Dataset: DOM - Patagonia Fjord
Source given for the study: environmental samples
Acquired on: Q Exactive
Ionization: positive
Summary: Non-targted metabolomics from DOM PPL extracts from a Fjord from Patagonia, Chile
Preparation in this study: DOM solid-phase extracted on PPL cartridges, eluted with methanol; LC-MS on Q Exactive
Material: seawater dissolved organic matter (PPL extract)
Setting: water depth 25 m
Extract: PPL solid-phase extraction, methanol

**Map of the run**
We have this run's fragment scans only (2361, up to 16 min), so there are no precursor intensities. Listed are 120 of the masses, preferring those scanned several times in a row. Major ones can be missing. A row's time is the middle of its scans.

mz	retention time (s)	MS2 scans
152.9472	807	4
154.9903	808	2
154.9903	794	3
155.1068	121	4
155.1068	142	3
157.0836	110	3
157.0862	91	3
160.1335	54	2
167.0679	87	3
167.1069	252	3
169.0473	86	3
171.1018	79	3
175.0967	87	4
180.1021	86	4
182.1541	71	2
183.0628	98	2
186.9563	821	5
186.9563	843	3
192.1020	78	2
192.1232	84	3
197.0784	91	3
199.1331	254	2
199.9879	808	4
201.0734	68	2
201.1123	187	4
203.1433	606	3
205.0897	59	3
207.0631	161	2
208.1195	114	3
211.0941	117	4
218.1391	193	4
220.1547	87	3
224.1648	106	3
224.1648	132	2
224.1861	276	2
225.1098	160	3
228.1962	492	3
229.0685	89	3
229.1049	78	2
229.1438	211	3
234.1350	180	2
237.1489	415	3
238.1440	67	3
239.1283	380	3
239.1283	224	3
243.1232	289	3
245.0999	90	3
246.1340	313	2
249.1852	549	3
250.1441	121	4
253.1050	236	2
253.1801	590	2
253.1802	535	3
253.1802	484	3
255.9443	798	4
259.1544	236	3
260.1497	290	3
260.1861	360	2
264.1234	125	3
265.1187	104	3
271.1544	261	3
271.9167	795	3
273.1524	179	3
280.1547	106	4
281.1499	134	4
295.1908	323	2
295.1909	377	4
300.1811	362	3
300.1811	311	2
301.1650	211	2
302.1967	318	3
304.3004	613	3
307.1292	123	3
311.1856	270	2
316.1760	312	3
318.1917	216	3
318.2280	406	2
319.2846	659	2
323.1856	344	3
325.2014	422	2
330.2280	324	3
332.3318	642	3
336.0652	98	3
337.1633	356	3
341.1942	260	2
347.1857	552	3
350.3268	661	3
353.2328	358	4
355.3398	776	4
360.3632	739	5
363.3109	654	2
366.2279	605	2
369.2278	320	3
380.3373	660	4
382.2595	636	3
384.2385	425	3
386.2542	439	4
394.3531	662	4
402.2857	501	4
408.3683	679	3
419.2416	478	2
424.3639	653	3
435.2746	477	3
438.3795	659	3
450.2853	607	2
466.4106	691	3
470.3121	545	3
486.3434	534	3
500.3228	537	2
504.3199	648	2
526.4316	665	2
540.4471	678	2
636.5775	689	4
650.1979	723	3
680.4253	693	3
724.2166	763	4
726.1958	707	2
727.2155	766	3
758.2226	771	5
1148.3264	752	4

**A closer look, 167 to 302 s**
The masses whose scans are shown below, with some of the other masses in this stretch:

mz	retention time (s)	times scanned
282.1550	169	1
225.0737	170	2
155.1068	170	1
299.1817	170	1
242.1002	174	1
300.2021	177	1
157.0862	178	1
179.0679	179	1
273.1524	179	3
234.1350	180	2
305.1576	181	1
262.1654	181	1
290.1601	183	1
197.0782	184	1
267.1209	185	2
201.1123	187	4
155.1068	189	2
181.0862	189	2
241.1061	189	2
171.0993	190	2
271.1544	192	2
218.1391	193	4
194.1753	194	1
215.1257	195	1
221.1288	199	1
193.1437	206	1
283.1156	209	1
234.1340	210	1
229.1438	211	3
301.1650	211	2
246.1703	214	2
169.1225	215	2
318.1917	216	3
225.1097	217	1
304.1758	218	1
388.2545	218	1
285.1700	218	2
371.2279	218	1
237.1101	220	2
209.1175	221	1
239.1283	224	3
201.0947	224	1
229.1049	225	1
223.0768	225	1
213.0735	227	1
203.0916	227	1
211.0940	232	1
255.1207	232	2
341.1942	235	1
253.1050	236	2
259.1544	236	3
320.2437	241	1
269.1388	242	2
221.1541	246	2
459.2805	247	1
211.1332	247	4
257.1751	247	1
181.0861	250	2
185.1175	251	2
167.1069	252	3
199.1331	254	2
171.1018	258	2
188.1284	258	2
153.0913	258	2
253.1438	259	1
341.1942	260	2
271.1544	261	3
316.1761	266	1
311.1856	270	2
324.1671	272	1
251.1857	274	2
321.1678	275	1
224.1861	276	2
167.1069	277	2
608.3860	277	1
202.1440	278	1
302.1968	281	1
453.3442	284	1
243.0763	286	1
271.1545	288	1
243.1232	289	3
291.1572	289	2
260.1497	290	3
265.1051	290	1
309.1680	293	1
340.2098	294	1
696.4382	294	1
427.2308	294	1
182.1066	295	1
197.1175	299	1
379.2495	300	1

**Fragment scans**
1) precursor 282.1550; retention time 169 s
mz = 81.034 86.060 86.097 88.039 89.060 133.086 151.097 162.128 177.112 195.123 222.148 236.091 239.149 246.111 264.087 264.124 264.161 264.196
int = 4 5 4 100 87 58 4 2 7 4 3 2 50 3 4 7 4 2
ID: Tentatively NC(=O)OCCOCCOCCOCCOCCO (C11H23NO7, [M+H]+). Estimated probability 0.67. Likely class: Carboxylic acids and derivatives.
Chance of each structure for C11H23NO7 [M+H]+:
- NC(=O)OCCOCCOCCOCCOCCO (0.67)
- not listed (0.33)
Fragment ions:
- 81.034 C5H5O+
- 86.060 C4H8NO+
- 86.097 C5H12N+
- 88.039 C3H6NO2+
- 89.060 C4H9O2+
- 151.097 C6H15O4+
- 177.112 C8H17O4+
- 195.123 C8H19O5+ (loss of C3H5NO2)
- 239.149 C10H23O6+ (loss of HNCO)

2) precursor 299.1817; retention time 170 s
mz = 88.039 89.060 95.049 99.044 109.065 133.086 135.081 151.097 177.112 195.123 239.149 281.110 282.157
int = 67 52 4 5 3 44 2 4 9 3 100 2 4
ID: Elutes with scan 1, and together they fit one molecule, C11H23NO7, as [M+H]+ there and [M+NH4]+ here. Likely NC(=O)OCCOCCOCCOCCOCCO (C11H23NO7, [M+NH4]+). Estimated probability 0.73.
Chance of each structure for C11H23NO7 [M+NH4]+:
- NC(=O)OCCOCCOCCOCCOCCO (0.73)
- not listed (0.27)
Fragment ions:
- 88.039 C3H6NO2+
- 89.060 C4H9O2+ (*CCOCCO)
- 99.044 C5H7O2+
- 177.112 C8H17O4+ (*CCOCCOCCOCCO)
- 239.149 C10H23O6+ (*OCCOCCOCCOCCOCCO)

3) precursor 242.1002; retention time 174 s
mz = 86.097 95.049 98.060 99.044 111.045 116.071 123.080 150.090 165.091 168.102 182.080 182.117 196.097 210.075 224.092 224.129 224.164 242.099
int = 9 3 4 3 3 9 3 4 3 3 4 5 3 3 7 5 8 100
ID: Best ion formula, uncertain: C9H17NNaO5+. Another ion of the same compound would help confirm this. Estimated probability 0.81.
Fragment ions:
- 86.097 C5H12N+
- 95.049 C6H7O+
- 98.060 C5H8NO+
- 99.044 C5H7O2+
- 111.045 C6H7O2+
- 116.071 C5H10NO2+
- 150.090 C9H12NO+
- 168.102 C9H14NO2+
- 242.099 C9H17NNaO5+ precursor

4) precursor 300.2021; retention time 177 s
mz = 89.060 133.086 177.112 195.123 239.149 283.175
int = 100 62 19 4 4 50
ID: Best structure, with high confidence: Hexaethylene glycol, OCCOCCOCCOCCOCCOCCO (C12H26O7, [M+NH4]+). Estimated probability 0.95. Likely class: Organooxygen compounds.
Chance of each structure for C12H26O7 [M+NH4]+:
- Hexaethylene glycol, OCCOCCOCCOCCOCCOCCO (0.95)
- not listed (0.05)
Fragment ions:
- 89.060 C4H9O2+ (*CCOCCO)
- 239.149 C10H23O6+ (*OCCOCCOCCOCCOCCO)
- 283.175 C12H27O7+ (loss of NH3)

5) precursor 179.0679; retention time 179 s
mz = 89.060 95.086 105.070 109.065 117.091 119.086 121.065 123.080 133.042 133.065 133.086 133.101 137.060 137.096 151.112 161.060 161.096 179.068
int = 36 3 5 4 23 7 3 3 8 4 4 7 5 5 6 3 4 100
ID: Best ion formula, uncertain: C8H12NaO3+. This scan alone may not settle the call.

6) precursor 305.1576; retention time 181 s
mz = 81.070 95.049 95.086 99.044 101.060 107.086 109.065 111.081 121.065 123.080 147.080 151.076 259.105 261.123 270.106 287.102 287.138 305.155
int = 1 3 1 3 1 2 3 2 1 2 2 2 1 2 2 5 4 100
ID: Comes out with scan 4, and the two masses fit one molecule, C12H26O7, as [M+NH4]+ there and [M+Na]+ here. Without that clue: Low-mass fragments fit 151.076 C9H11O2+, 121.065 C8H9O+, 111.081 C7H11O+, 109.065 C7H9O+, 107.086 C8H11+, 101.060 C5H9O2+, 99.044 C5H7O2+, 95.086 C7H11+, 95.049 C6H7O+, 81.070 C6H9+.

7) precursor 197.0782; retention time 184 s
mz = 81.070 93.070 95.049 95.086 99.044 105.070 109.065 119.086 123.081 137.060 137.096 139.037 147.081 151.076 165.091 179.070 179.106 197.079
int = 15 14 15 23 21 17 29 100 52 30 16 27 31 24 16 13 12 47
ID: Best ion formula, uncertain: C8H14NaO4+. Another ion of the same compound would help confirm this. Estimated probability 0.72.
Fragment ions:
- 81.070 C6H9+
- 93.070 C7H9+
- 95.049 C6H7O+
- 95.086 C7H11+
- 99.044 C5H7O2+ (loss of C3H7NaO2)
- 105.070 C8H9+
- 109.065 C7H9O+
- 137.060 C8H9O2+
- 139.037 C5H8NaO3+ (loss of C3H6O)
- 197.079 C8H14NaO4+ precursor

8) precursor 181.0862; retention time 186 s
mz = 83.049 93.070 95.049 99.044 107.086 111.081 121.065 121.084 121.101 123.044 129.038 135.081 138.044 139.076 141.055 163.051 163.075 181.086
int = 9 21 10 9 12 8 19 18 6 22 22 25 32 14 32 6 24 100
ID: Precursor loses H2O to 163.075, C2H2O to 139.076, C2H4O2 to 121.065, C2H2O3 to 107.086. Low-mass fragments fit 141.055 C7H9O3+, 139.076 C8H11O2+, 123.044 C7H7O2+, 121.065 C8H9O+, 111.081 C7H11O+, 107.086 C8H11+, 99.044 C5H7O2+, 95.049 C6H7O+, 93.070 C7H9+, 83.049 C5H7O+.

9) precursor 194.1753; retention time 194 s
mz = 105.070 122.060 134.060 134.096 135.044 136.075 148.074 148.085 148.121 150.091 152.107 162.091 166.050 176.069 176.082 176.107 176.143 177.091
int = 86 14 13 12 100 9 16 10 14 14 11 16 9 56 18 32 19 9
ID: Unassigned.

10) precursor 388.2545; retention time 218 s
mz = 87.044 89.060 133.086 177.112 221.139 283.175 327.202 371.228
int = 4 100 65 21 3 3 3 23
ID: Best structure, with high confidence: Octaethylene glycol, OCCOCCOCCOCCOCCOCCOCCOCCO (C16H34O9, [M+NH4]+). Estimated probability 0.91.
Chance of each structure for C16H34O9 [M+NH4]+:
- Octaethylene glycol, OCCOCCOCCOCCOCCOCCOCCOCCO (0.91)
- not listed (0.09)
Fragment ions:
- 89.060 C4H9O2+ (*CCOCCO)
- 177.112 C8H17O4+ (*CCOCCOCCOCCO)
- 371.228 C16H35O9+ (loss of NH3)

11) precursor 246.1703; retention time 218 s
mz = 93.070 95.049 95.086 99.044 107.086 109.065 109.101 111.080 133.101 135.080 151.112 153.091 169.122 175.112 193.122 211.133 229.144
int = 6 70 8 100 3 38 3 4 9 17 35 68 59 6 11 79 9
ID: Ion formula C12H24NO4+; adduct and structure open. Estimated probability 1.00.
Fragment ions:
- 93.070 C7H9+
- 95.049 C6H7O+
- 95.086 C7H11+
- 99.044 C5H7O2+
- 109.065 C7H9O+
- 151.112 C10H15O+
- 153.091 C9H13O2+
- 169.122 C10H17O2+ (loss of C2H7NO2)
- 175.112 C12H15O+
- 193.122 C12H17O2+ (loss of 2 H2O + NH3)
- 211.133 C12H19O3+ (loss of H2O + NH3)
- 229.144 C12H21O4+ (loss of NH3)

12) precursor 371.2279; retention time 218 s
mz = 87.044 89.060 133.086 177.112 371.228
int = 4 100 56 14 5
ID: Elutes with scan 10, and together they fit one molecule, C16H34O9, as [M+NH4]+ there and [M+H]+ here. That would make the ion C16H35O9+.
Fragment ions:
- 87.044 C4H7O2+
- 89.060 C4H9O2+
- 177.112 C8H17O4+
- 371.228 C16H35O9+ precursor

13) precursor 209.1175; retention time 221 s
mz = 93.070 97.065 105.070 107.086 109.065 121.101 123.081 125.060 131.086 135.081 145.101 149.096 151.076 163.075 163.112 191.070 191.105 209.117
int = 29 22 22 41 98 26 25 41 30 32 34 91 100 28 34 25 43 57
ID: Ion formula C12H17O3+; adduct and structure open. Estimated probability 1.00.
Fragment ions:
- 93.070 C7H9+
- 97.065 C6H9O+
- 105.070 C8H9+
- 107.086 C8H11+
- 109.065 C7H9O+
- 125.060 C7H9O2+ (loss of C5H8O)
- 131.086 C10H11+ (loss of C2H6O3)
- 145.101 C11H13+ (loss of CH2O2 + H2O)
- 151.076 C9H11O2+ (loss of C3H6O)
- 163.075 C10H11O2+ (loss of C2H6O)
- 163.112 C11H15O+ (loss of CH2O2)
- 209.117 C12H17O3+ precursor

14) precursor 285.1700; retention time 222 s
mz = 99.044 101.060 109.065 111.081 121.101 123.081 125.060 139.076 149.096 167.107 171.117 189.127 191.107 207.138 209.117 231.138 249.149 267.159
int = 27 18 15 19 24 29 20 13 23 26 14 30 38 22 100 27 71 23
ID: Ion formula C15H25O5+; adduct and structure open. Estimated probability 1.00.
Fragment ions:
- 99.044 C5H7O2+
- 101.060 C5H9O2+
- 109.065 C7H9O+
- 111.081 C7H11O+
- 125.060 C7H9O2+
- 139.076 C8H11O2+
- 167.107 C10H15O2+
- 171.117 C13H15+
- 189.127 C13H17O+
- 191.107 C12H15O2+
- 207.138 C13H19O2+ (loss of C2H6O3)
- 209.117 C12H17O3+ (loss of C3H8O2)
- 231.138 C15H19O2+ (loss of 3 H2O)
- 249.149 C15H21O3+ (loss of 2 H2O)
- 267.159 C15H23O4+ (loss of H2O)

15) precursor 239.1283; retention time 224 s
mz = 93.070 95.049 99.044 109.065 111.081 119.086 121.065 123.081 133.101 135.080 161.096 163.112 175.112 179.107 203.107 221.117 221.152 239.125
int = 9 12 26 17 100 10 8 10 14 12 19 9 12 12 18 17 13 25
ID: Likely formula C13H18O4 ([M+H]+, ion C13H19O4+). Estimated probability 0.79.
Fragment ions:
- 93.070 C7H9+
- 95.049 C6H7O+
- 99.044 C5H7O2+
- 109.065 C7H9O+
- 111.081 C7H11O+
- 119.086 C9H11+
- 121.065 C8H9O+
- 161.096 C11H13O+ (loss of C2H6O3)
- 163.112 C11H15O+ (loss of C2H4O3)
- 175.112 C12H15O+ (loss of CH2O2 + H2O)
- 179.107 C11H15O2+ (loss of C2H4O2)
- 203.107 C13H15O2+ (loss of 2 H2O)
- 221.117 C13H17O3+ (loss of H2O)
- 239.125 C13H19O4+ precursor

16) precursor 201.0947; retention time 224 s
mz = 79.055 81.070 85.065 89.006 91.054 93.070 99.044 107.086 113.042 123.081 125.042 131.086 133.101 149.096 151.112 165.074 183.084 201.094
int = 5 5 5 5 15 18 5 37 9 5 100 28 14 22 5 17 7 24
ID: Ion formula C10H17O2S+; adduct and structure open. Estimated probability 0.97.
Fragment ions:
- 79.055 C6H7+
- 81.070 C6H9+
- 85.065 C5H9O+
- 89.006 C3H5OS+
- 91.054 C7H7+
- 93.070 C7H9+
- 99.044 C5H7O2+
- 107.086 C8H11+ (loss of C2H6O2S)
- 113.042 C6H9S+ (loss of C4H8O2)
- 125.042 C7H9S+ (loss of C3H8O2)
- 131.086 C10H11+
- 151.112 C10H15O+ (loss of H2OS)
- 165.074 C10H13S+ (loss of 2 H2O)
- 183.084 C10H15OS+ (loss of H2O)
- 201.094 C10H17O2S+ precursor

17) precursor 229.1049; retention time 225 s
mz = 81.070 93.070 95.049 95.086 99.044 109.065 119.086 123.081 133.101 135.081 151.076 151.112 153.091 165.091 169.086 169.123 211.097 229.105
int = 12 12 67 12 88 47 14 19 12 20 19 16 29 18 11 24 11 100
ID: Best ion formula, uncertain: C9H18NaO5+. Another ion of the same compound would help confirm this. Estimated probability 0.85.
Fragment ions:
- 81.070 C6H9+
- 93.070 C7H9+
- 95.049 C6H7O+
- 95.086 C7H11+
- 99.044 C5H7O2+
- 109.065 C7H9O+
- 119.086 C9H11+
- 151.076 C9H11O2+
- 153.091 C9H13O2+
- 169.086 C9H13O3+
- 229.105 C9H18NaO5+ precursor

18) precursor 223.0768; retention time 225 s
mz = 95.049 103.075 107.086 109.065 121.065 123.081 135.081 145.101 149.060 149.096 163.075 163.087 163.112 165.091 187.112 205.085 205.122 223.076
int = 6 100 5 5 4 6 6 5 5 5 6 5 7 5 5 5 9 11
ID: Ion formula C10H16NaO2S+; adduct and structure open. Another ion of the same compound would help confirm this. Estimated probability 0.95.
Fragment ions:
- 95.049 C6H7O+
- 103.075 C5H11O2+
- 107.086 C8H11+
- 109.065 C7H9O+
- 121.065 C8H9O+
- 165.091 C10H13O2+
- 223.076 C10H16NaO2S+ precursor

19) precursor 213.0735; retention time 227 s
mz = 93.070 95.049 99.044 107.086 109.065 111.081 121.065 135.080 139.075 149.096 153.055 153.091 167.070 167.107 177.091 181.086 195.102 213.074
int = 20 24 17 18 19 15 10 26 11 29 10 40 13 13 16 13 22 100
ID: Likely formula C8H14O5 ([M+Na]+, ion C8H14NaO5+). Estimated probability 0.78.
Fragment ions:
- 93.070 C7H9+
- 95.049 C6H7O+
- 99.044 C5H7O2+
- 109.065 C7H9O+
- 111.081 C7H11O+
- 121.065 C8H9O+
- 139.075 C8H11O2+
- 153.055 C8H9O3+
- 213.074 C8H14NaO5+ precursor

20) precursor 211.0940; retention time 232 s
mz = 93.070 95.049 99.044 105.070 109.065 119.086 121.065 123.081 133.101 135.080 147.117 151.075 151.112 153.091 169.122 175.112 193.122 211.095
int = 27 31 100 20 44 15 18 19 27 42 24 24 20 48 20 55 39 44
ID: Likely formula C9H16O4 ([M+Na]+, ion C9H16NaO4+). Estimated probability 0.72.
Fragment ions:
- 93.070 C7H9+
- 95.049 C6H7O+
- 99.044 C5H7O2+
- 105.070 C8H9+
- 109.065 C7H9O+
- 119.086 C9H11+
- 121.065 C8H9O+
- 151.075 C9H11O2+
- 153.091 C9H13O2+
- 211.095 C9H16NaO4+ precursor

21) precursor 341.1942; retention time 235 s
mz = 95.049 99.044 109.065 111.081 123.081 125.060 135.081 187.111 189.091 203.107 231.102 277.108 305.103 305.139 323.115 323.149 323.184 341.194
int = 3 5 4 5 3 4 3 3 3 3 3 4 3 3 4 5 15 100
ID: Likely formula C16H30O6 ([M+Na]+, ion C16H30NaO6+). Estimated probability 0.90.
Fragment ions:
- 95.049 C6H7O+
- 99.044 C5H7O2+
- 109.065 C7H9O+
- 111.081 C7H11O+
- 125.060 C7H9O2+
- 187.111 C13H15O+
- 203.107 C13H15O2+
- 323.184 C16H28NaO5+ (loss of H2O)
- 341.194 C16H30NaO6+ precursor

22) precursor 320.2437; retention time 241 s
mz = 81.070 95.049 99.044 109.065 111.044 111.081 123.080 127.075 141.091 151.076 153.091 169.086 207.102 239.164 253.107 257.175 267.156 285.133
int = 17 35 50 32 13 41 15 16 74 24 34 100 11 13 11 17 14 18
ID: Best ion formula, uncertain: C16H34NO5+. This spectrum alone may not be enough to confirm it. Estimated probability 0.69.
Fragment ions:
- 81.070 C6H9+
- 95.049 C6H7O+
- 99.044 C5H7O2+
- 109.065 C7H9O+
- 111.044 C6H7O2+
- 111.081 C7H11O+
- 127.075 C7H11O2+
- 141.091 C8H13O2+
- 151.076 C9H11O2+
- 153.091 C9H13O2+
- 169.086 C9H13O3+
- 239.164 C14H23O3+
- 257.175 C14H25O4+

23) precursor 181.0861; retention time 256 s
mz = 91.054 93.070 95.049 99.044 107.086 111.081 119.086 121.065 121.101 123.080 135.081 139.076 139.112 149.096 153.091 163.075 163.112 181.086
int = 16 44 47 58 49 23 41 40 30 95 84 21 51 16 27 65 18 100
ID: Ion formula C10H13O3+; adduct and structure open. Estimated probability 1.00.
Fragment ions:
- 91.054 C7H7+ (loss of C3H6O3)
- 93.070 C7H9+ (loss of C3H4O3)
- 95.049 C6H7O+ (loss of C4H6O2)
- 99.044 C5H7O2+ (loss of C5H6O)
- 107.086 C8H11+ (loss of C2H2O3)
- 111.081 C7H11O+ (loss of C3H2O2)
- 119.086 C9H11+ (loss of CH2O3)
- 121.065 C8H9O+ (loss of C2H4O2)
- 139.076 C8H11O2+ (loss of C2H2O)
- 153.091 C9H13O2+ (loss of CO)
- 163.075 C10H11O2+ (loss of H2O)
- 181.086 C10H13O3+ precursor

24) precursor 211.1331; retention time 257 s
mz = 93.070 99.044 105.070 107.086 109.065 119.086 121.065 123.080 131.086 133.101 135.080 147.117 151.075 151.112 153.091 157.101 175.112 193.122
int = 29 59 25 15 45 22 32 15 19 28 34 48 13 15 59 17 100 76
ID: Likely formula C12H18O3 ([M+H]+, ion C12H19O3+). Estimated probability 0.80.
Fragment ions:
- 93.070 C7H9+
- 99.044 C5H7O2+
- 105.070 C8H9+
- 107.086 C8H11+
- 109.065 C7H9O+
- 119.086 C9H11+ (loss of C3H8O3)
- 121.065 C8H9O+ (loss of C4H10O2)
- 131.086 C10H11+
- 147.117 C11H15+ (loss of CH2O2 + H2O)
- 151.075 C9H11O2+ (loss of C3H8O)
- 151.112 C10H15O+ (loss of C2H4O2)
- 153.091 C9H13O2+ (loss of C3H6O)
- 157.101 C12H13+ (loss of 3 H2O)
- 175.112 C12H15O+ (loss of 2 H2O)
- 193.122 C12H17O2+ (loss of H2O)

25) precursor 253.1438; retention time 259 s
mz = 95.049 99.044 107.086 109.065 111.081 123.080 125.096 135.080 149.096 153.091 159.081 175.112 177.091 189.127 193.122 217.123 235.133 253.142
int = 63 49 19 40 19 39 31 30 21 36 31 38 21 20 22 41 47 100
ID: Ion formula C14H21O4+; adduct and structure open. Estimated probability 1.00.
Fragment ions:
- 95.049 C6H7O+
- 99.044 C5H7O2+
- 107.086 C8H11+
- 109.065 C7H9O+
- 111.081 C7H11O+
- 125.096 C8H13O+
- 153.091 C9H13O2+
- 159.081 C11H11O+
- 175.112 C12H15O+ (loss of C2H6O3)
- 177.091 C11H13O2+ (loss of C3H8O2)
- 189.127 C13H17O+ (loss of CH2O2 + H2O)
- 193.122 C12H17O2+ (loss of C2H4O2)
- 217.123 C14H17O2+ (loss of 2 H2O)
- 235.133 C14H19O3+ (loss of H2O)
- 253.142 C14H21O4+ precursor

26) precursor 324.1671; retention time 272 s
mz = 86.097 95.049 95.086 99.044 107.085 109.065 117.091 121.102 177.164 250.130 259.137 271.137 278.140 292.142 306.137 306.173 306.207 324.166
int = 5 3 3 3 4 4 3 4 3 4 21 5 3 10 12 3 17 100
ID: Low-mass fragments fit 117.091 C6H13O2+, 109.065 C7H9O+, 107.085 C8H11+, 99.044 C5H7O2+, 95.086 C7H11+, 95.049 C6H7O+, 86.097 C5H12N+.

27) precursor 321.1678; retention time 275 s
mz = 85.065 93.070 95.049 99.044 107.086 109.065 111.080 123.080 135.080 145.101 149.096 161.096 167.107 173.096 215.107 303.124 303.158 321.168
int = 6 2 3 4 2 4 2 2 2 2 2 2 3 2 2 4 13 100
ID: Best ion formula, uncertain: C16H26NaO5+. This spectrum alone may not be enough to confirm it. Estimated probability 0.60.
Fragment ions:
- 85.065 C5H9O+
- 93.070 C7H9+
- 95.049 C6H7O+
- 99.044 C5H7O2+
- 107.086 C8H11+
- 109.065 C7H9O+
- 111.080 C7H11O+
- 145.101 C11H13+
- 161.096 C11H13O+
- 167.107 C10H15O2+
- 173.096 C12H13O+
- 215.107 C14H15O2+
- 303.158 C16H24NaO4+ (loss of H2O)
- 321.168 C16H26NaO5+ precursor

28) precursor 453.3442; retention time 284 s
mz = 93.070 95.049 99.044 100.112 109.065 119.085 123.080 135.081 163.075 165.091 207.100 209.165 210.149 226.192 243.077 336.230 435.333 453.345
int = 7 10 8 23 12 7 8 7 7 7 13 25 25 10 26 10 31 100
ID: Best ion formula, uncertain: C24H45N4O4+. Estimated probability 0.61.
Fragment ions:
- 93.070 C7H9+
- 95.049 C6H7O+
- 99.044 C5H7O2+
- 100.112 C6H14N+
- 109.065 C7H9O+
- 119.085 C9H11+
- 163.075 C10H11O2+
- 165.091 C10H13O2+
- 207.100 C10H13N3O2+•
- 209.165 C12H21N2O+
- 210.149 C12H20NO2+
- 435.333 C24H43N4O3+ (loss of H2O)
- 453.345 C24H45N4O4+ precursor

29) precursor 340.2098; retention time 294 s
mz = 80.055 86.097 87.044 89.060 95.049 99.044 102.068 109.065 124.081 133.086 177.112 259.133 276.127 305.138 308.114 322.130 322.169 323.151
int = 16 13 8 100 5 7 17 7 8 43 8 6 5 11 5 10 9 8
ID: Low-mass fragments fit 109.065 C7H9O+, 99.044 C5H7O2+, 95.049 C6H7O+, 89.060 C4H9O2+, 87.044 C4H7O2+, 86.097 C5H12N+.

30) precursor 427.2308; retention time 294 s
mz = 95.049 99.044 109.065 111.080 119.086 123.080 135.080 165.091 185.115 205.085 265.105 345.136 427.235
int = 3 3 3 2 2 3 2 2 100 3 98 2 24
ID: Candidate ion formulas, none certain: C20H36NaO8+ 0.21.

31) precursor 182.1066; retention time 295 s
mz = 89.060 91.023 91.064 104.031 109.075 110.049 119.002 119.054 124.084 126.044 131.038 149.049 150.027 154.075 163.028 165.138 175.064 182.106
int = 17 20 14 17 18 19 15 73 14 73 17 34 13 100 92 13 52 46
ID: Precursor loses C2H4 to 154.075, C4H8 to 126.044.

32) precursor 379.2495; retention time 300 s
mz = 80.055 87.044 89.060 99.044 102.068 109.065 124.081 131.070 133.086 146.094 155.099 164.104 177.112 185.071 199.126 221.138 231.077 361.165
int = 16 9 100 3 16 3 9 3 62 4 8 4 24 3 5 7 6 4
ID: Best ion formula, uncertain: C22H35O5+. Estimated probability 0.74.
Fragment ions:
- 87.044 C4H7O2+

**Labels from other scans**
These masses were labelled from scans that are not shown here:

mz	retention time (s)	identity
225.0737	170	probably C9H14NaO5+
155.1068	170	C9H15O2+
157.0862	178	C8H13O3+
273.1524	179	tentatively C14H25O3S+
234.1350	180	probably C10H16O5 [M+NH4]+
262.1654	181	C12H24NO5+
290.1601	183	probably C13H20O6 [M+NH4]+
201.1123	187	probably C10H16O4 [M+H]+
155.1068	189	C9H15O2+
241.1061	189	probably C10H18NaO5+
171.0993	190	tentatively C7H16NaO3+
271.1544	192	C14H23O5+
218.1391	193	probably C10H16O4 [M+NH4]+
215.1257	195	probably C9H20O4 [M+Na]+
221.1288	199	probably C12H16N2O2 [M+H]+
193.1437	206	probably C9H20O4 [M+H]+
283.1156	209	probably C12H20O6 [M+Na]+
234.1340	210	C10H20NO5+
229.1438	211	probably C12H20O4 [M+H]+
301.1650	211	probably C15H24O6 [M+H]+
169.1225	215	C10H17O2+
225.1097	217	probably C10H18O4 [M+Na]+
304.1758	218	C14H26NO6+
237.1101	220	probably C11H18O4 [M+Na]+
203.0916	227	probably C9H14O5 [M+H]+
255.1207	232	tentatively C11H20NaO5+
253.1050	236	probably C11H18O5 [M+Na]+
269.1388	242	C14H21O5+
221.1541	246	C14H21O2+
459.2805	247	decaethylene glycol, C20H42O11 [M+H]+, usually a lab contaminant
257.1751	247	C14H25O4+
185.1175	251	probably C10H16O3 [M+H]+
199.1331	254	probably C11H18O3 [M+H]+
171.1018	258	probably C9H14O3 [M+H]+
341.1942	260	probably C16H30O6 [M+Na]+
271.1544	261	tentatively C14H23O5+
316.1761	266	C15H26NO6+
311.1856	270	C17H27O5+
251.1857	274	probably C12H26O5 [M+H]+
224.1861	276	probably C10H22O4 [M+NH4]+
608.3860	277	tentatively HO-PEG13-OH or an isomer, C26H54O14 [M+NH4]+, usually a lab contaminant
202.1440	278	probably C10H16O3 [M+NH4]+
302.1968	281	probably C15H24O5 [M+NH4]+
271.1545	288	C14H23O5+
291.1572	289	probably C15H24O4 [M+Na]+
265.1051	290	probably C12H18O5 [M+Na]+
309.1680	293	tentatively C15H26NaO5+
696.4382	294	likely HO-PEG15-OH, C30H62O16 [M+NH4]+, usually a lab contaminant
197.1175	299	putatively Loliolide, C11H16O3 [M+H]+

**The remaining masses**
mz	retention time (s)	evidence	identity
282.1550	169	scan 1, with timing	probably [M+H]+ of the molecule that gives 299.1817 (likely NC(=O)OCCOCCOCCOCCOCCO), usually a lab contaminant
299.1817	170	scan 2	likely NC(=O)OCCOCCOCCOCCOCCO, C11H23NO7 [M+NH4]+, usually a lab contaminant
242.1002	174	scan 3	tentatively C9H17NNaO5+
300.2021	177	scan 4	Hexaethylene glycol, C12H26O7 [M+NH4]+, usually a lab contaminant
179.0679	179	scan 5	tentatively C8H12NaO3+
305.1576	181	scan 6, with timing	probably [M+Na]+ of the molecule that gives 300.2021 (Hexaethylene glycol), usually a lab contaminant
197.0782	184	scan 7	tentatively C8H14NaO4+
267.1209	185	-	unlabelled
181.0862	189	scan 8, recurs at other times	unlabelled (perhaps background, or a peak's tail)
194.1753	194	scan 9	unlabelled
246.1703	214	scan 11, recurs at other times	C12H24NO4+ (perhaps background, or a peak's tail)
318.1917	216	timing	probably [M+NH4]+ of the molecule that gives 301.1650 (C15H24O6)
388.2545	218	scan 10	Octaethylene glycol, C16H34O9 [M+NH4]+, usually a lab contaminant
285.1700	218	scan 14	C15H25O5+
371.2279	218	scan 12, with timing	probably [M+H]+ of the molecule that gives 388.2545 (Octaethylene glycol), usually a lab contaminant
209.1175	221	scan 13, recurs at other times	C12H17O3+ (perhaps background, or a peak's tail)
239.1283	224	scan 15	probably C13H18O4 [M+H]+
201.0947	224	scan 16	C10H17O2S+
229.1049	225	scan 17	tentatively C9H18NaO5+
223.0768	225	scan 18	probably C10H16NaO2S+
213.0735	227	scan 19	probably C8H14O5 [M+Na]+
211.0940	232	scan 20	probably C9H16O4 [M+Na]+
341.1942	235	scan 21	probably C16H30O6 [M+Na]+
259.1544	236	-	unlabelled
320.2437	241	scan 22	tentatively C16H34NO5+
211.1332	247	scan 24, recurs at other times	probably C12H18O3 [M+H]+ (perhaps background, or a peak's tail)
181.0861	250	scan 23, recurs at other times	C10H13O3+ (perhaps background, or a peak's tail)
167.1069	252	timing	probably [M+H-H2O]+ of the molecule that gives 185.1175 (C10H16O3)
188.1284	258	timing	probably [M+NH4]+ of the molecule that gives 171.1018 (C9H14O3)
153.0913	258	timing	probably [M+H-H2O]+ of the molecule that gives 171.1018 (C9H14O3)
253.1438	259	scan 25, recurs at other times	C14H21O4+ (perhaps background, or a peak's tail)
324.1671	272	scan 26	unlabelled
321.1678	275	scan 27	tentatively C16H26NaO5+
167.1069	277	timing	probably [M+H-H2O]+ of the molecule that gives 202.1440 (C10H16O3)
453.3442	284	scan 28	tentatively C24H45N4O4+
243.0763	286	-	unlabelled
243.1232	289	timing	probably [M+H]+ of the molecule that gives 265.1051 (C12H18O5)
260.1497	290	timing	probably [M+NH4]+ of the molecule that gives 265.1051 (C12H18O5)
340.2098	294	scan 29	unlabelled
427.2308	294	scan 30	unlabelled
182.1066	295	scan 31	unlabelled
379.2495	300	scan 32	tentatively C22H35O5+

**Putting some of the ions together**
- At 170 s, 2 masses probably come from one molecule, likely NC(=O)OCCOCCOCCOCCOCCO (C11H23NO7), usually a lab contaminant: 299.1817 [M+NH4]+ and 282.1550 [M+H]+.
- At 177 s, 2 masses probably come from one molecule, Hexaethylene glycol (C12H26O7), usually a lab contaminant: 300.2021 [M+NH4]+ and 305.1576 [M+Na]+.
- At 211 s, 2 masses probably come from one molecule, C15H24O6: 301.1650 [M+H]+ and 318.1917 [M+NH4]+.
- At 218 s, 2 masses probably come from one molecule, Octaethylene glycol (C16H34O9), usually a lab contaminant: 388.2545 [M+NH4]+ and 371.2279 [M+H]+.
- At 251 s, 2 masses probably come from one molecule, C10H16O3: 185.1175 [M+H]+ and 167.1069 [M+H-H2O]+.
- At 258 s, 3 masses probably come from one molecule, C9H14O3: 171.1018 [M+H]+, 188.1284 [M+NH4]+ and 153.0913 [M+H-H2O]+.
- At 278 s, 2 masses probably come from one molecule, C10H16O3: 202.1440 [M+NH4]+ and 167.1069 [M+H-H2O]+.
- At 290 s, 3 masses probably come from one molecule, C12H18O5: 265.1051 [M+Na]+, 243.1232 [M+H]+ and 260.1497 [M+NH4]+.